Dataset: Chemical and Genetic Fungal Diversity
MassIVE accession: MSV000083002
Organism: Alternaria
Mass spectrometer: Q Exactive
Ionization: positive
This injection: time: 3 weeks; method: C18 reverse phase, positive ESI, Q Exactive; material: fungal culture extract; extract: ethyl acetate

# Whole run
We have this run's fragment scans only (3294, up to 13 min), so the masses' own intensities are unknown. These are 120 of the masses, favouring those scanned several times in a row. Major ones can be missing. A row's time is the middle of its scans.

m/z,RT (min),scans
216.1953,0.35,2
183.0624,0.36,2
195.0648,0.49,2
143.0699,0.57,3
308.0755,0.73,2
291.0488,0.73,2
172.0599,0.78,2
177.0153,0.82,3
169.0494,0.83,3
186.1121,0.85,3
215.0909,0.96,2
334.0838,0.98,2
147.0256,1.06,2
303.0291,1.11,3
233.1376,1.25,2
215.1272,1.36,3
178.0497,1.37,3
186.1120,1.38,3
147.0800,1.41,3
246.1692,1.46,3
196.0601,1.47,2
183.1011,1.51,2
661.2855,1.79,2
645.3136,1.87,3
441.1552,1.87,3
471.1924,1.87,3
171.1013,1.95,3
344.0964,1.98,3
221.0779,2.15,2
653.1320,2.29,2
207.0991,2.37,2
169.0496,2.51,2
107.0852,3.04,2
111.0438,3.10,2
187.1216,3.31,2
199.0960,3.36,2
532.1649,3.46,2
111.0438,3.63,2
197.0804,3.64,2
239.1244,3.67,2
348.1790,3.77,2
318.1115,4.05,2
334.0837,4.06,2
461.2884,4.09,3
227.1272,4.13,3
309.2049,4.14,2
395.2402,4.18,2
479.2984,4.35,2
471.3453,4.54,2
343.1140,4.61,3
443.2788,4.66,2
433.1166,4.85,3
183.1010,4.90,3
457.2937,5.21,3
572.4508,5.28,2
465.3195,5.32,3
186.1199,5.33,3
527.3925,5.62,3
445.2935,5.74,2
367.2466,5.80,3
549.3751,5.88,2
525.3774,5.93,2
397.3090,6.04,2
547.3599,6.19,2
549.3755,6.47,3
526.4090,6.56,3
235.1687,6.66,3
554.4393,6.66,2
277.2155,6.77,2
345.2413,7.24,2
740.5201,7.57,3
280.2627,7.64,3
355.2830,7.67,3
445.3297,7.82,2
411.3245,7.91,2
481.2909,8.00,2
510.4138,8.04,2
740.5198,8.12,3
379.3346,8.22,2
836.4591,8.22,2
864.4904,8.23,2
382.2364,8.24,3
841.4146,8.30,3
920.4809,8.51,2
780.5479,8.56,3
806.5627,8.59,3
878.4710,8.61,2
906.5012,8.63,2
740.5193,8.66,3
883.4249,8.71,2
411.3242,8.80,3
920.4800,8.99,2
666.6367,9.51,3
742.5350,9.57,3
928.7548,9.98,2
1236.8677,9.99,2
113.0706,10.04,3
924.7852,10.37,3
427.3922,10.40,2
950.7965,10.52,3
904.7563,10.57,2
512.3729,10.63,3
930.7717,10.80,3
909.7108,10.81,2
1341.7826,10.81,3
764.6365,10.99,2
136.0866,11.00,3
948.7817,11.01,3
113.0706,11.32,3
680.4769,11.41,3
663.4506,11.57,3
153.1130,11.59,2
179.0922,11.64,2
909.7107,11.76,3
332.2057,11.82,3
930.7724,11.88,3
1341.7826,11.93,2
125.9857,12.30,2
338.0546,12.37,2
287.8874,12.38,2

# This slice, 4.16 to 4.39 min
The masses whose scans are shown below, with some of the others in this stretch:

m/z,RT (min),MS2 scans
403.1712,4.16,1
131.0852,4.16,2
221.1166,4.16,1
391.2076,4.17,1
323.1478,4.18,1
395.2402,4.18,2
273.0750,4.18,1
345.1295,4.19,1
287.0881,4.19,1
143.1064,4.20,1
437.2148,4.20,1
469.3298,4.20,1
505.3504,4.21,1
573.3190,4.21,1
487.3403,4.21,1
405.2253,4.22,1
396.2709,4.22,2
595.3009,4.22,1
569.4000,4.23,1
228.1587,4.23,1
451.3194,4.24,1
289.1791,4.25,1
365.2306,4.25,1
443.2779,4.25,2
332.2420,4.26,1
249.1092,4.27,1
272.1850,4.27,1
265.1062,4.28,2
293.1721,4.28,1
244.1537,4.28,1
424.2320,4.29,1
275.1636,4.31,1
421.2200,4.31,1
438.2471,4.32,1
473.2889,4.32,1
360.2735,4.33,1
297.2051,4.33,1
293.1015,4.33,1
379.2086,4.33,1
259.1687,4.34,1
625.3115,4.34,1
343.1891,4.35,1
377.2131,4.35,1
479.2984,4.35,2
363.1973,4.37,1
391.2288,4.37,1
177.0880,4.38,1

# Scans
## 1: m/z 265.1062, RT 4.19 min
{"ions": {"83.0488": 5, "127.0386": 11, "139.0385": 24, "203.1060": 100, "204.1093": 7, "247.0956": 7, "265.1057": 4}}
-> The ion is C14H17O5+.
Peaks: m/z 83.0488 C5H7O+ | m/z 127.0386 C6H7O3+ | m/z 139.0385 C7H7O3+ | m/z 203.1060 C13H15O2+ loss of CH2O3 | m/z 247.0956 C14H15O4+ loss of H2O | m/z 265.1057 precursor

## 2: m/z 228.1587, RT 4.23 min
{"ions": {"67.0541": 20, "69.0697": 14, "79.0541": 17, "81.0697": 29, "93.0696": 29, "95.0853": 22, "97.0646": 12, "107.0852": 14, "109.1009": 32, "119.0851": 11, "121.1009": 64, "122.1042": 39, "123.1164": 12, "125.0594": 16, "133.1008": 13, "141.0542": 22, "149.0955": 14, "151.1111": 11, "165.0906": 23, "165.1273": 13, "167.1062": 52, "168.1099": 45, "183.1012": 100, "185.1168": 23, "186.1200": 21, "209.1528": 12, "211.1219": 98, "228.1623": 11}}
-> Ion C12H22NO3+, likely [M+NH4]+ of C12H18O3; structure open.
Peaks: m/z 67.0541 C5H7+ | m/z 69.0697 C5H9+ | m/z 79.0541 C6H7+ | m/z 81.0697 C6H9+ | m/z 93.0696 C7H9+ | m/z 95.0853 C7H11+ | m/z 97.0646 C6H9O+ | m/z 107.0852 C8H11+ | m/z 109.1009 C8H13+ | m/z 119.0851 C9H11+ | m/z 123.1164 C9H15+ | m/z 125.0594 C7H9O2+ | m/z 133.1008 C10H13+ | m/z 141.0542 C7H9O3+ loss of C5H13N | m/z 149.0955 C10H13O+ | m/z 151.1111 C10H15O+ loss of C2H7NO2 | m/z 165.0906 C10H13O2+ | m/z 165.1273 C11H17O+ loss of CH5NO2 | m/z 167.1062 C10H15O2+ loss of C2H7NO | m/z 183.1012 C10H15O3+ loss of C2H7N | m/z 185.1168 C10H17O3+ loss of C2H5N
Structure candidates for C12H18O3 [M+NH4]+, most likely first: Jasmonic acid, CCC=CCC1C(=O)CCC1CC(=O)O (46%) | 3-(5-pentylfuran-2-yl)propanoic acid, CCCCCc1ccc(CCC(=O)O)o1 (4%) | not listed (50%)

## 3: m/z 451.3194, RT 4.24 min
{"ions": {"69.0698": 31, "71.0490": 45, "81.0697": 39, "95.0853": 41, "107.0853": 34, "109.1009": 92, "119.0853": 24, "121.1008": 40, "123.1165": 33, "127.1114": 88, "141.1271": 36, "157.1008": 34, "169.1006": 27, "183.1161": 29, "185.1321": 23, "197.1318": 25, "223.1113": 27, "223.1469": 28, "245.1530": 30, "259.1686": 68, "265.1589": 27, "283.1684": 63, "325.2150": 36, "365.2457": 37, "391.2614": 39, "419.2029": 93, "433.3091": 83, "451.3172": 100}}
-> The ion is C30H43O3+.
Peaks: m/z 69.0698 C5H9+ | m/z 71.0490 C4H7O+ | m/z 81.0697 C6H9+ | m/z 95.0853 C7H11+ | m/z 107.0853 C8H11+ | m/z 109.1009 C8H13+ | m/z 119.0853 C9H11+ | m/z 123.1165 C9H15+ | m/z 127.1114 C8H15O+ | m/z 141.1271 C9H17O+ | m/z 157.1008 C12H13+ | m/z 169.1006 C13H13+ | m/z 183.1161 C14H15+ | m/z 185.1321 C14H17+ | m/z 197.1318 C15H17+ | m/z 223.1113 C16H15O+ | m/z 223.1469 C17H19+ | m/z 245.1530 C16H21O2+ | m/z 259.1686 C17H23O2+ | m/z 265.1589 C19H21O+ | m/z 283.1684 C19H23O2+ | m/z 325.2150 C22H29O2+ | m/z 365.2457 C25H33O2+ loss of C5H10O | m/z 391.2614 C27H35O2+ loss of C3H8O | m/z 433.3091 C30H41O2+ loss of H2O | m/z 451.3172 precursor

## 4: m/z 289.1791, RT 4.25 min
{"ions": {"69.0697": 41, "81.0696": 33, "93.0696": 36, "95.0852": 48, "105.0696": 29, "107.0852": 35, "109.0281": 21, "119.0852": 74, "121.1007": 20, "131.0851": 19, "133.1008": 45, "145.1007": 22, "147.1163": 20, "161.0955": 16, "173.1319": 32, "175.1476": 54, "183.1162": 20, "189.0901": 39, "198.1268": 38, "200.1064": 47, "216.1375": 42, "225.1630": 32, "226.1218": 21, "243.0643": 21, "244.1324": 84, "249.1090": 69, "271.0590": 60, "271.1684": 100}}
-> The ion is C18H25O3+.
Peaks: m/z 69.0697 C5H9+ | m/z 81.0696 C6H9+ | m/z 93.0696 C7H9+ | m/z 95.0852 C7H11+ | m/z 105.0696 C8H9+ | m/z 107.0852 C8H11+ | m/z 109.0281 C6H5O2+ | m/z 119.0852 C9H11+ | m/z 131.0851 C10H11+ | m/z 133.1008 C10H13+ | m/z 145.1007 C11H13+ | m/z 147.1163 C11H15+ | m/z 161.0955 C11H13O+ | m/z 173.1319 C13H17+ | m/z 175.1476 C13H19+ | m/z 183.1162 C14H15+ | m/z 189.0901 C12H13O2+ | m/z 225.1630 C17H21+ loss of CH2O2 + H2O | m/z 271.1684 C18H23O2+ loss of H2O

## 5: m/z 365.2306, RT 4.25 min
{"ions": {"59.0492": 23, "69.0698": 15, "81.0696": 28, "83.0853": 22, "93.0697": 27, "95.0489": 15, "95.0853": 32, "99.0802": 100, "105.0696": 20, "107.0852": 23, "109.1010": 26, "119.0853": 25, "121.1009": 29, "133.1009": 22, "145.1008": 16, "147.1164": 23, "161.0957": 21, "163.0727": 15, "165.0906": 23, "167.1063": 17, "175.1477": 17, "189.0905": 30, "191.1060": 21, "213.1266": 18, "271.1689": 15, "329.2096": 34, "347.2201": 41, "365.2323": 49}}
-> Ion formula probably C21H33O5+. This scan alone may not settle the call.
Peaks: m/z 59.0492 C3H7O+ | m/z 69.0698 C5H9+ | m/z 81.0696 C6H9+ | m/z 83.0853 C6H11+ | m/z 93.0697 C7H9+ | m/z 95.0489 C6H7O+ | m/z 95.0853 C7H11+ | m/z 99.0802 C6H11O+ | m/z 105.0696 C8H9+ | m/z 107.0852 C8H11+ | m/z 109.1010 C8H13+ | m/z 119.0853 C9H11+ | m/z 133.1009 C10H13+ | m/z 145.1008 C11H13+ | m/z 147.1164 C11H15+ | m/z 161.0957 C11H13O+ | m/z 165.0906 C10H13O2+ | m/z 167.1063 C10H15O2+ | m/z 175.1477 C13H19+ | m/z 189.0905 C12H13O2+ | m/z 191.1060 C12H15O2+ | m/z 271.1689 C18H23O2+ | m/z 329.2096 C21H29O3+ loss of 2 H2O | m/z 347.2201 C21H31O4+ loss of H2O | m/z 365.2323 precursor

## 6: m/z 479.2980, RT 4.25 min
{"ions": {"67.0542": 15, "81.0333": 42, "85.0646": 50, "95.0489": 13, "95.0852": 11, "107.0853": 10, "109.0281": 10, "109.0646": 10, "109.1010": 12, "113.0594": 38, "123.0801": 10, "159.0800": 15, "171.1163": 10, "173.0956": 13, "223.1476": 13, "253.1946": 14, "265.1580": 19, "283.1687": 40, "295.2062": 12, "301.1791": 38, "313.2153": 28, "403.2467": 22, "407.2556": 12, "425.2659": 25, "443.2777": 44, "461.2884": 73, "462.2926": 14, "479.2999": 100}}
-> Ion C27H43O7+, likely [M+H]+ of C27H42O7; structure open.
Peaks: m/z 67.0542 C5H7+ | m/z 81.0333 C5H5O+ | m/z 85.0646 C5H9O+ | m/z 95.0489 C6H7O+ | m/z 95.0852 C7H11+ | m/z 107.0853 C8H11+ | m/z 109.0281 C6H5O2+ | m/z 109.0646 C7H9O+ | m/z 109.1010 C8H13+ | m/z 113.0594 C6H9O2+ | m/z 123.0801 C8H11O+ | m/z 159.0800 C11H11O+ | m/z 171.1163 C13H15+ | m/z 173.0956 C12H13O+ | m/z 223.1476 C17H19+ | m/z 253.1946 C19H25+ | m/z 301.1791 C19H25O3+ | m/z 313.2153 C21H29O2+ | m/z 403.2467 C24H35O5+ loss of C3H8O2 | m/z 407.2556 C27H35O3+ | m/z 443.2777 C27H39O5+ loss of 2 H2O | m/z 461.2884 C27H41O6+ loss of H2O | m/z 479.2999 precursor

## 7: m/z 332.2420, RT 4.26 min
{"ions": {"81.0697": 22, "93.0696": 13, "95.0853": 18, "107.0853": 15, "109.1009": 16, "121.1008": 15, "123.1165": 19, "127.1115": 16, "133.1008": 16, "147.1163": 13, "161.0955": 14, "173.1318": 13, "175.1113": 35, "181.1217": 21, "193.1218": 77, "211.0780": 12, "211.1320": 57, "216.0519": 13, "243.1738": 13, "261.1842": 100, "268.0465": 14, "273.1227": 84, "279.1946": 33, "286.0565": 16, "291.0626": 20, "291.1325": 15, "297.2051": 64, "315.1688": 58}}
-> Ion formula probably C17H34NO5+.
Peaks: m/z 81.0697 C6H9+ | m/z 93.0696 C7H9+ | m/z 95.0853 C7H11+ | m/z 107.0853 C8H11+ | m/z 109.1009 C8H13+ | m/z 123.1165 C9H15+ | m/z 127.1115 C8H15O+ | m/z 133.1008 C10H13+ | m/z 147.1163 C11H15+ | m/z 161.0955 C11H13O+ | m/z 173.1318 C13H17+ | m/z 175.1113 C12H15O+ | m/z 181.1217 C11H17O2+ | m/z 243.1738 C17H23O+ | m/z 261.1842 C17H25O2+ | m/z 279.1946 C17H27O3+ loss of 2 H2O + NH3 | m/z 297.2051 C17H29O4+ loss of H2O + NH3

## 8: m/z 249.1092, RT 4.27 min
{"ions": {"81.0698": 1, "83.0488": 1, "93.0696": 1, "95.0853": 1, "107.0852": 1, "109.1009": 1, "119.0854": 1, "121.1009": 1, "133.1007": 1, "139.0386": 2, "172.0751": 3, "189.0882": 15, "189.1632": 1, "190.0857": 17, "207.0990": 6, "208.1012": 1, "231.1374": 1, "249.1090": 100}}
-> Ion C12H18NaO4+, likely [M+Na]+ of C12H18O4; structure open. This ion alone may not settle the call.
Peaks: m/z 81.0698 C6H9+ | m/z 83.0488 C5H7O+ | m/z 93.0696 C7H9+ | m/z 95.0853 C7H11+ | m/z 107.0852 C8H11+ | m/z 109.1009 C8H13+ | m/z 119.0854 C9H11+ | m/z 133.1007 C10H13+ | m/z 139.0386 C7H7O3+ | m/z 189.0882 C10H14NaO2+ loss of C2H4O2 | m/z 207.0990 C10H16NaO3+ loss of C2H2O | m/z 249.1090 precursor

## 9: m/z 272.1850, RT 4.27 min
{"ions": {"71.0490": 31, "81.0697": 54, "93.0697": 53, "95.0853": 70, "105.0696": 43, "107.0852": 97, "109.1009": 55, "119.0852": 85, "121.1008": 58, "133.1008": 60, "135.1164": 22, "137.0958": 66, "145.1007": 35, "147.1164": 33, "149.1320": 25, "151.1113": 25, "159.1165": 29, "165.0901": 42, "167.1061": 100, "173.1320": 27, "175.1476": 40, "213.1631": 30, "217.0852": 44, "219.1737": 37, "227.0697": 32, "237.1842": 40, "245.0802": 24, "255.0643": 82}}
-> Ion C14H26NO4+, likely [M+NH4]+ of C14H22O4; structure open.
Peaks: m/z 71.0490 C4H7O+ | m/z 81.0697 C6H9+ | m/z 93.0697 C7H9+ | m/z 95.0853 C7H11+ | m/z 105.0696 C8H9+ | m/z 107.0852 C8H11+ | m/z 109.1009 C8H13+ | m/z 119.0852 C9H11+ | m/z 133.1008 C10H13+ | m/z 135.1164 C10H15+ | m/z 137.0958 C9H13O+ | m/z 145.1007 C11H13+ | m/z 147.1164 C11H15+ | m/z 149.1320 C11H17+ | m/z 151.1113 C10H15O+ | m/z 159.1165 C12H15+ | m/z 167.1061 C10H15O2+ | m/z 173.1320 C13H17+ | m/z 175.1476 C13H19+

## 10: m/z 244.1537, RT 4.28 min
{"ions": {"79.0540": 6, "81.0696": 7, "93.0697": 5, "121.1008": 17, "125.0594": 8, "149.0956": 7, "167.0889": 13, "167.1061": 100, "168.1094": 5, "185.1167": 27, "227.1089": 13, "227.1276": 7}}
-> Elutes with scan 8, and together they fit one molecule, C12H18O4, as [M+Na]+ there and [M+NH4]+ here. So this ion is probably C12H22NO4+.
Peaks: m/z 79.0540 C6H7+ | m/z 81.0696 C6H9+ | m/z 93.0697 C7H9+ | m/z 125.0594 C7H9O2+ | m/z 149.0956 C10H13O+ | m/z 167.1061 C10H15O2+ loss of C2H7NO2 | m/z 185.1167 C10H17O3+ loss of C2H5NO | m/z 227.1276 C12H19O4+ loss of NH3

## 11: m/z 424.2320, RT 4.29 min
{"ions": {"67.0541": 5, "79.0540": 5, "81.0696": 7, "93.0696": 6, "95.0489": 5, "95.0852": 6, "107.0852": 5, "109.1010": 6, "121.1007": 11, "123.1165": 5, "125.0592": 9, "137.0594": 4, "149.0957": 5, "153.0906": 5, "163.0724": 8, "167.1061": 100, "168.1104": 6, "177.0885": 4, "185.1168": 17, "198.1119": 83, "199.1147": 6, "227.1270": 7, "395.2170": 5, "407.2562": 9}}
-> Candidate ion formulas, none certain: C22H34NO7+ 0.53. Assuming C22H34NO7+: fragments: 227.1270 C12H19O4+, 198.1119 C10H16NO3+, 185.1168 C10H17O3+, 167.1061 C10H15O2+, 153.0906 C9H13O2+, 149.0957 C10H13O+, 137.0594 C8H9O2+, 125.0592 C7H9O2+, 123.1165 C9H15+, 109.1010 C8H13+, 107.0852 C8H11+, 95.0852 C7H11+, 95.0489 C6H7O+, 93.0696 C7H9+, 81.0696 C6H9+, 79.0540 C6H7+, 67.0541 C5H7+.

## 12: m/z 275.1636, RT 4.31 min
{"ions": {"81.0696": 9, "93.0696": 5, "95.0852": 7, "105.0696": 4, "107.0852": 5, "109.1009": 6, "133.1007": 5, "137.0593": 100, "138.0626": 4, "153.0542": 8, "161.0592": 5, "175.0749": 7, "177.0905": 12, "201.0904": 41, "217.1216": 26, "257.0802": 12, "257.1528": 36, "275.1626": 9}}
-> The ion is C17H23O3+.
Peaks: m/z 81.0696 C6H9+ | m/z 93.0696 C7H9+ | m/z 95.0852 C7H11+ | m/z 105.0696 C8H9+ | m/z 107.0852 C8H11+ | m/z 109.1009 C8H13+ | m/z 133.1007 C10H13+ | m/z 137.0593 C8H9O2+ | m/z 153.0542 C8H9O3+ | m/z 161.0592 C10H9O2+ | m/z 175.0749 C11H11O2+ | m/z 177.0905 C11H13O2+ loss of C6H10O | m/z 201.0904 C13H13O2+ loss of C4H10O | m/z 217.1216 C14H17O2+ loss of C3H6O | m/z 257.1528 C17H21O2+ loss of H2O | m/z 275.1626 precursor

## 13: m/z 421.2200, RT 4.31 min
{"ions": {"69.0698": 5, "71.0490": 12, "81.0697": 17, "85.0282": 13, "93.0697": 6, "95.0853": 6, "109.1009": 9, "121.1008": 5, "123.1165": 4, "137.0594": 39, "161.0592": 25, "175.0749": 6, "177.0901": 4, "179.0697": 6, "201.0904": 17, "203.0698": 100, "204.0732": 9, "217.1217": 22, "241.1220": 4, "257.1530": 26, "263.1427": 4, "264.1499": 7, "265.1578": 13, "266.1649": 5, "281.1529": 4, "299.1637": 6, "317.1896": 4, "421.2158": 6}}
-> Ion formula probably C21H34NaO7+. This scan alone may not settle the call.
Peaks: m/z 69.0698 C5H9+ | m/z 71.0490 C4H7O+ | m/z 81.0697 C6H9+ | m/z 85.0282 C4H5O2+ | m/z 93.0697 C7H9+ | m/z 95.0853 C7H11+ | m/z 109.1009 C8H13+ | m/z 123.1165 C9H15+ | m/z 137.0594 C8H9O2+ | m/z 161.0592 C10H9O2+ | m/z 175.0749 C11H11O2+ | m/z 177.0901 C11H13O2+ | m/z 179.0697 C10H11O3+ | m/z 201.0904 C13H13O2+ | m/z 203.0698 C12H11O3+ | m/z 217.1217 C14H17O2+ | m/z 263.1427 C19H19O+ | m/z 265.1578 C19H21O+ | m/z 281.1529 C19H21O2+ | m/z 299.1637 C19H23O3+ | m/z 421.2158 precursor

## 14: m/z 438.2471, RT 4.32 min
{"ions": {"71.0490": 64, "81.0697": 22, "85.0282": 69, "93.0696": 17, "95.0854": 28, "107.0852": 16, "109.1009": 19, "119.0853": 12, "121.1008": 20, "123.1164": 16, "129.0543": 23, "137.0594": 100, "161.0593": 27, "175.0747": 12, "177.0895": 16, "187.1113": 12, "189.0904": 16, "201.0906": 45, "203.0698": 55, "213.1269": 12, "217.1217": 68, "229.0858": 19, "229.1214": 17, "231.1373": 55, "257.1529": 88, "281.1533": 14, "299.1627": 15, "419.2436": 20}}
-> Ion formula probably C23H36NO7+.
Peaks: m/z 71.0490 C4H7O+ | m/z 81.0697 C6H9+ | m/z 85.0282 C4H5O2+ | m/z 93.0696 C7H9+ | m/z 95.0854 C7H11+ | m/z 107.0852 C8H11+ | m/z 109.1009 C8H13+ | m/z 119.0853 C9H11+ | m/z 123.1164 C9H15+ | m/z 129.0543 C6H9O3+ | m/z 137.0594 C8H9O2+ | m/z 161.0593 C10H9O2+ | m/z 175.0747 C11H11O2+ | m/z 187.1113 C13H15O+ | m/z 189.0904 C12H13O2+ | m/z 201.0906 C13H13O2+ | m/z 203.0698 C12H11O3+ | m/z 213.1269 C15H17O+ | m/z 217.1217 C14H17O2+ | m/z 229.0858 C14H13O3+ | m/z 229.1214 C15H17O2+ | m/z 231.1373 C15H19O2+ | m/z 257.1529 C17H21O2+

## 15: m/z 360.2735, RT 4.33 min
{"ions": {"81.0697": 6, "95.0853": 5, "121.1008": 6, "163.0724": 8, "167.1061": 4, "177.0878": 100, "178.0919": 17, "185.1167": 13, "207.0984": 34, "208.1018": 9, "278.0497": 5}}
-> By mass alone: 81.0697 C6H9+.

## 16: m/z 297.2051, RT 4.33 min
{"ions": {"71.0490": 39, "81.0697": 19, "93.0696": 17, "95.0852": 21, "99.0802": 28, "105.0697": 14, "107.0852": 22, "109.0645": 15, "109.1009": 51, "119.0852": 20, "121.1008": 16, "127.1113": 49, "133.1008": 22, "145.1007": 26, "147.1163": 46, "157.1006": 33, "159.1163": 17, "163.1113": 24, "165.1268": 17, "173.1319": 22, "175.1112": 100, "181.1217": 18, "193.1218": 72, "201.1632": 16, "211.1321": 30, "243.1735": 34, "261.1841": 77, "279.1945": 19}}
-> Ion C17H29O4+, likely [M+H]+ of C17H28O4; structure open.
Peaks: m/z 71.0490 C4H7O+ | m/z 81.0697 C6H9+ | m/z 93.0696 C7H9+ | m/z 95.0852 C7H11+ | m/z 99.0802 C6H11O+ | m/z 105.0697 C8H9+ | m/z 107.0852 C8H11+ | m/z 109.0645 C7H9O+ | m/z 109.1009 C8H13+ | m/z 119.0852 C9H11+ | m/z 127.1113 C8H15O+ | m/z 133.1008 C10H13+ | m/z 145.1007 C11H13+ | m/z 147.1163 C11H15+ | m/z 157.1006 C12H13+ | m/z 159.1163 C12H15+ | m/z 163.1113 C11H15O+ | m/z 165.1268 C11H17O+ | m/z 181.1217 C11H17O2+ | m/z 193.1218 C12H17O2+ | m/z 201.1632 C15H21+ | m/z 211.1321 C12H19O3+ loss of C5H10O | m/z 243.1735 C17H23O+ loss of 3 H2O | m/z 261.1841 C17H25O2+ loss of 2 H2O | m/z 279.1945 C17H27O3+ loss of H2O
Structure candidates for C17H28O4 [M+H]+, most likely first: Albocycline K3, CC1=CC=CC(C)(O)CCC(=O)OC(C)C(C)CCC1O (11%) | 2,3-dihydrocineromycin B, CC1=CCCC(C)C(C)OC(=O)CCC(C)(O)C=CC1O (7%) | not listed (82%)

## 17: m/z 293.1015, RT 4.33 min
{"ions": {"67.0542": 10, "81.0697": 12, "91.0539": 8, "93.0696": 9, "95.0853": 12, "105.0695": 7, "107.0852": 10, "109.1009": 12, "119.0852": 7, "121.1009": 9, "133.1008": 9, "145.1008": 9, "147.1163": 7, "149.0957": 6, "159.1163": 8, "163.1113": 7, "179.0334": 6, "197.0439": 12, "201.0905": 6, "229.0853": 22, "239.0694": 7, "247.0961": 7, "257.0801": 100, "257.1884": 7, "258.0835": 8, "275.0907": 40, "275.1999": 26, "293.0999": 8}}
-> Tentatively Altenuene, COc1cc(O)c2c(c1)C1=CC(O)C(O)CC1(C)OC2=O or a related isomer (C15H16O6, [M+H]+).
Peaks: m/z 67.0542 C5H7+ | m/z 81.0697 C6H9+ | m/z 91.0539 C7H7+ | m/z 93.0696 C7H9+ | m/z 95.0853 C7H11+ | m/z 105.0695 C8H9+ | m/z 107.0852 C8H11+ | m/z 109.1009 C8H13+ | m/z 119.0852 C9H11+ | m/z 133.1008 C10H13+ | m/z 145.1008 C11H13+ | m/z 147.1163 C11H15+ | m/z 149.0957 C10H13O+ | m/z 159.1163 C12H15+ | m/z 163.1113 C11H15O+ | m/z 179.0334 C9H7O4+ | m/z 197.0439 C9H9O5+ loss of C6H8O | m/z 201.0905 C13H13O2+ loss of C2H4O4 | m/z 229.0853 C14H13O3+ loss of CH2O2 + H2O | m/z 239.0694 C15H11O3+ loss of 3 H2O | m/z 247.0961 C14H15O4+ loss of CH2O2 | m/z 257.0801 C15H13O4+ loss of 2 H2O | m/z 275.0907 C15H15O5+ loss of H2O | m/z 293.0999 precursor
Structure candidates for C15H16O6 [M+H]+, most likely first: Altenuene, COc1cc(O)c2c(c1)C1=CC(O)C(O)CC1(C)OC2=O (36%) | not listed (64%)

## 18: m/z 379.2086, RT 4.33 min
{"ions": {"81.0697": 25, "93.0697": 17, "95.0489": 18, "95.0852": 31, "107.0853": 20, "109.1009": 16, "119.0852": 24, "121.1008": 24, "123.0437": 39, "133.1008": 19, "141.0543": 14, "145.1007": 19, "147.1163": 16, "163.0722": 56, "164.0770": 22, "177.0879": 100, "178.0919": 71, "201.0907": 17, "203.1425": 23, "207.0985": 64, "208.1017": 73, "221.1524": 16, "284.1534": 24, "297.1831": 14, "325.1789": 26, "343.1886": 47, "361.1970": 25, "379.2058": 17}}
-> Ion C21H31O6+, likely [M+H]+ of C21H30O6; structure open.
Peaks: m/z 81.0697 C6H9+ | m/z 93.0697 C7H9+ | m/z 95.0489 C6H7O+ | m/z 95.0852 C7H11+ | m/z 107.0853 C8H11+ | m/z 109.1009 C8H13+ | m/z 119.0852 C9H11+ | m/z 123.0437 C7H7O2+ | m/z 133.1008 C10H13+ | m/z 141.0543 C7H9O3+ | m/z 145.1007 C11H13+ | m/z 147.1163 C11H15+ | m/z 201.0907 C13H13O2+ | m/z 203.1425 C14H19O+ | m/z 221.1524 C14H21O2+ | m/z 297.1831 C20H25O2+ | m/z 325.1789 C21H25O3+ loss of 3 H2O | m/z 343.1886 C21H27O4+ loss of 2 H2O
Structure candidates for C21H30O6 [M+H]+, most likely first: Bicycloalternarene D, CC(=CCCC(C)(O)C1CC2=C(CCC(O)C2=O)O1)CCC=C(C)C(=O)O (4%) | Bicycloalternarene C, CC(=CCCC(C)(O)C1CC2=C(O1)C(O)CCC2=O)CCC=C(C)C(=O)O (3%) | Bicycloalternarene F, CC(=CCCC1(C)OC2=C(CC1O)C(=O)CCC2O)CCC=C(C)C(=O)O (3%) | not listed (90%)

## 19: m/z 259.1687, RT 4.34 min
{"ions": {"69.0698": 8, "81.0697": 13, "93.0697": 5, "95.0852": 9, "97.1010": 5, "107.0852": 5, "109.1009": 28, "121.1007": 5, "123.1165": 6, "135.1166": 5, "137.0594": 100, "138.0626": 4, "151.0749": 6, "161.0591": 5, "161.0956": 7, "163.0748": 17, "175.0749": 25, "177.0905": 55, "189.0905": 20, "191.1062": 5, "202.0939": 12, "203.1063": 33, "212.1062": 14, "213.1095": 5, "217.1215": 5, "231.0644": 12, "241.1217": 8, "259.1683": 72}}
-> Ion C17H23O2+, likely [M+H]+ of C17H22O2; structure open.
Peaks: m/z 69.0698 C5H9+ | m/z 81.0697 C6H9+ | m/z 93.0697 C7H9+ | m/z 95.0852 C7H11+ | m/z 97.1010 C7H13+ | m/z 107.0852 C8H11+ | m/z 109.1009 C8H13+ | m/z 123.1165 C9H15+ | m/z 135.1166 C10H15+ | m/z 137.0594 C8H9O2+ | m/z 151.0749 C9H11O2+ | m/z 161.0591 C10H9O2+ loss of C7H14 | m/z 161.0956 C11H13O+ loss of C6H10O | m/z 163.0748 C10H11O2+ loss of C7H12 | m/z 175.0749 C11H11O2+ loss of C6H12 | m/z 177.0905 C11H13O2+ loss of C6H10 | m/z 189.0905 C12H13O2+ loss of C5H10 | m/z 191.1062 C12H15O2+ loss of C5H8 | m/z 203.1063 C13H15O2+ loss of C4H8 | m/z 217.1215 C14H17O2+ loss of C3H6 | m/z 259.1683 precursor
Structure candidates for C17H22O2 [M+H]+, most likely first: Cannabidiorcol, C=C(C)C1CCC(C)=CC1c1c(O)cc(C)cc1O (8%) | 2,7-dimethyl-2-(4-methylpent-3-enyl)chromen-6-ol, CC(C)=CCCC1(C)C=Cc2cc(O)c(C)cc2O1 (5%) | Cannabichromeorcin, CC(C)=CCCC1(C)C=Cc2c(O)cc(C)cc2O1 (3%) | not listed (84%)

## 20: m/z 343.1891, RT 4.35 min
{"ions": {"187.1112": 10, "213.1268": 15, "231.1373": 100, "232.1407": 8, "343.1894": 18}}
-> The ion is C21H27O4+.
Peaks: m/z 187.1112 C13H15O+ | m/z 213.1268 C15H17O+ | m/z 231.1373 C15H19O2+ | m/z 343.1894 precursor

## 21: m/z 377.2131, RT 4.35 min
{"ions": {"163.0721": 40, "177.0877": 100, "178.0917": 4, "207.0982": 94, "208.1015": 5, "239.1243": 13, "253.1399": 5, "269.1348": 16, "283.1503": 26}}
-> C14H28N6O6, [M+H]+, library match (level 2). SMILES C(OC)N(COC)c1nc(N(CO)COC)nc(N(COC)COC)n1.
Peaks: m/z 163.0721 C6H7N6+ | m/z 177.0877 C7H9N6+ | m/z 207.0982 C8H11N6O+ | m/z 283.1503 C11H19N6O3+

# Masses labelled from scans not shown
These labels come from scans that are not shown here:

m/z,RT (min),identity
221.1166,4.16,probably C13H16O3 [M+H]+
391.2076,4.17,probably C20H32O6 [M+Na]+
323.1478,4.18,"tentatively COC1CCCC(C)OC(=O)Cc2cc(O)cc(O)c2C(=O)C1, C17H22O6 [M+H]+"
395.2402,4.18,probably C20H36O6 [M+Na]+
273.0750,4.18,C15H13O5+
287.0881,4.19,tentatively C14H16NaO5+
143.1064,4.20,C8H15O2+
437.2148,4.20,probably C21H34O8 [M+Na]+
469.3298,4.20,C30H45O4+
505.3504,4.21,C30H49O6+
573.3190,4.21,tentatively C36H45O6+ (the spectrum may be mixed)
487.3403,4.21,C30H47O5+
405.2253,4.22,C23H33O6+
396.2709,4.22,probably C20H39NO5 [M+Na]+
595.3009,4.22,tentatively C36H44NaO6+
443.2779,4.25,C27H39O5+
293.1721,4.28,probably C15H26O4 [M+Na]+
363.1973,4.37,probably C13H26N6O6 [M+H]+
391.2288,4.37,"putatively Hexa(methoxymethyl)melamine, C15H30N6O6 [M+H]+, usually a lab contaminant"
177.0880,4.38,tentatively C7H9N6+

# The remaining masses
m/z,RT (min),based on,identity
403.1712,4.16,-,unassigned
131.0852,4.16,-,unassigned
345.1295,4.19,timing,probably [M+Na]+ of the molecule that gives 323.1478 (tentatively COC1CCCC(C)OC(=O)Cc2cc(O)cc(O)c2C(=O)C1)
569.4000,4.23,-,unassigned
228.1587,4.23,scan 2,probably C12H18O3 [M+NH4]+
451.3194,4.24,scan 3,C30H43O3+
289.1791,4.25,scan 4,C18H25O3+
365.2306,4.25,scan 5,tentatively C21H33O5+
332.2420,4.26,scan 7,tentatively C17H34NO5+
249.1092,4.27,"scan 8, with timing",probably [M+Na]+ of the molecule that gives 244.1537 (C12H18O4)
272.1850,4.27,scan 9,probably C14H22O4 [M+NH4]+
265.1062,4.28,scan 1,C14H17O5+
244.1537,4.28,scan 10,probably C12H18O4 [M+NH4]+
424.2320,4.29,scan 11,unassigned
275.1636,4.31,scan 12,C17H23O3+
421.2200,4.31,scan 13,tentatively C21H34NaO7+
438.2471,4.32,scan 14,tentatively C23H36NO7+
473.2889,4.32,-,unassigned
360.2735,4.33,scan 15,unassigned
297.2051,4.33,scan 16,probably C17H28O4 [M+H]+
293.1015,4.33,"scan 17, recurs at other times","tentatively Altenuene or an isomer, C15H16O6 [M+H]+ (perhaps background, or a peak's tail)"
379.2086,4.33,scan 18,probably C21H30O6 [M+H]+
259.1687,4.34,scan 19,probably C17H22O2 [M+H]+
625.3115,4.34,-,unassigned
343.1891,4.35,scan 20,C21H27O4+
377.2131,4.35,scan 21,"putatively COCN(CO)c1nc(N(COC)COC)nc(N(COC)COC)n1, C14H28N6O6 [M+H]+, usually a lab contaminant"
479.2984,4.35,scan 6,probably C27H42O7 [M+H]+

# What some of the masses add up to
- At 4.18 min, 2 masses probably come from one molecule, tentatively COC1CCCC(C)OC(=O)Cc2cc(O)cc(O)c2C(=O)C1 (C17H22O6): 323.1478 [M+H]+ and 345.1295 [M+Na]+.
- At 4.28 min, 2 masses probably come from one molecule, C12H18O4: 244.1537 [M+NH4]+ and 249.1092 [M+Na]+.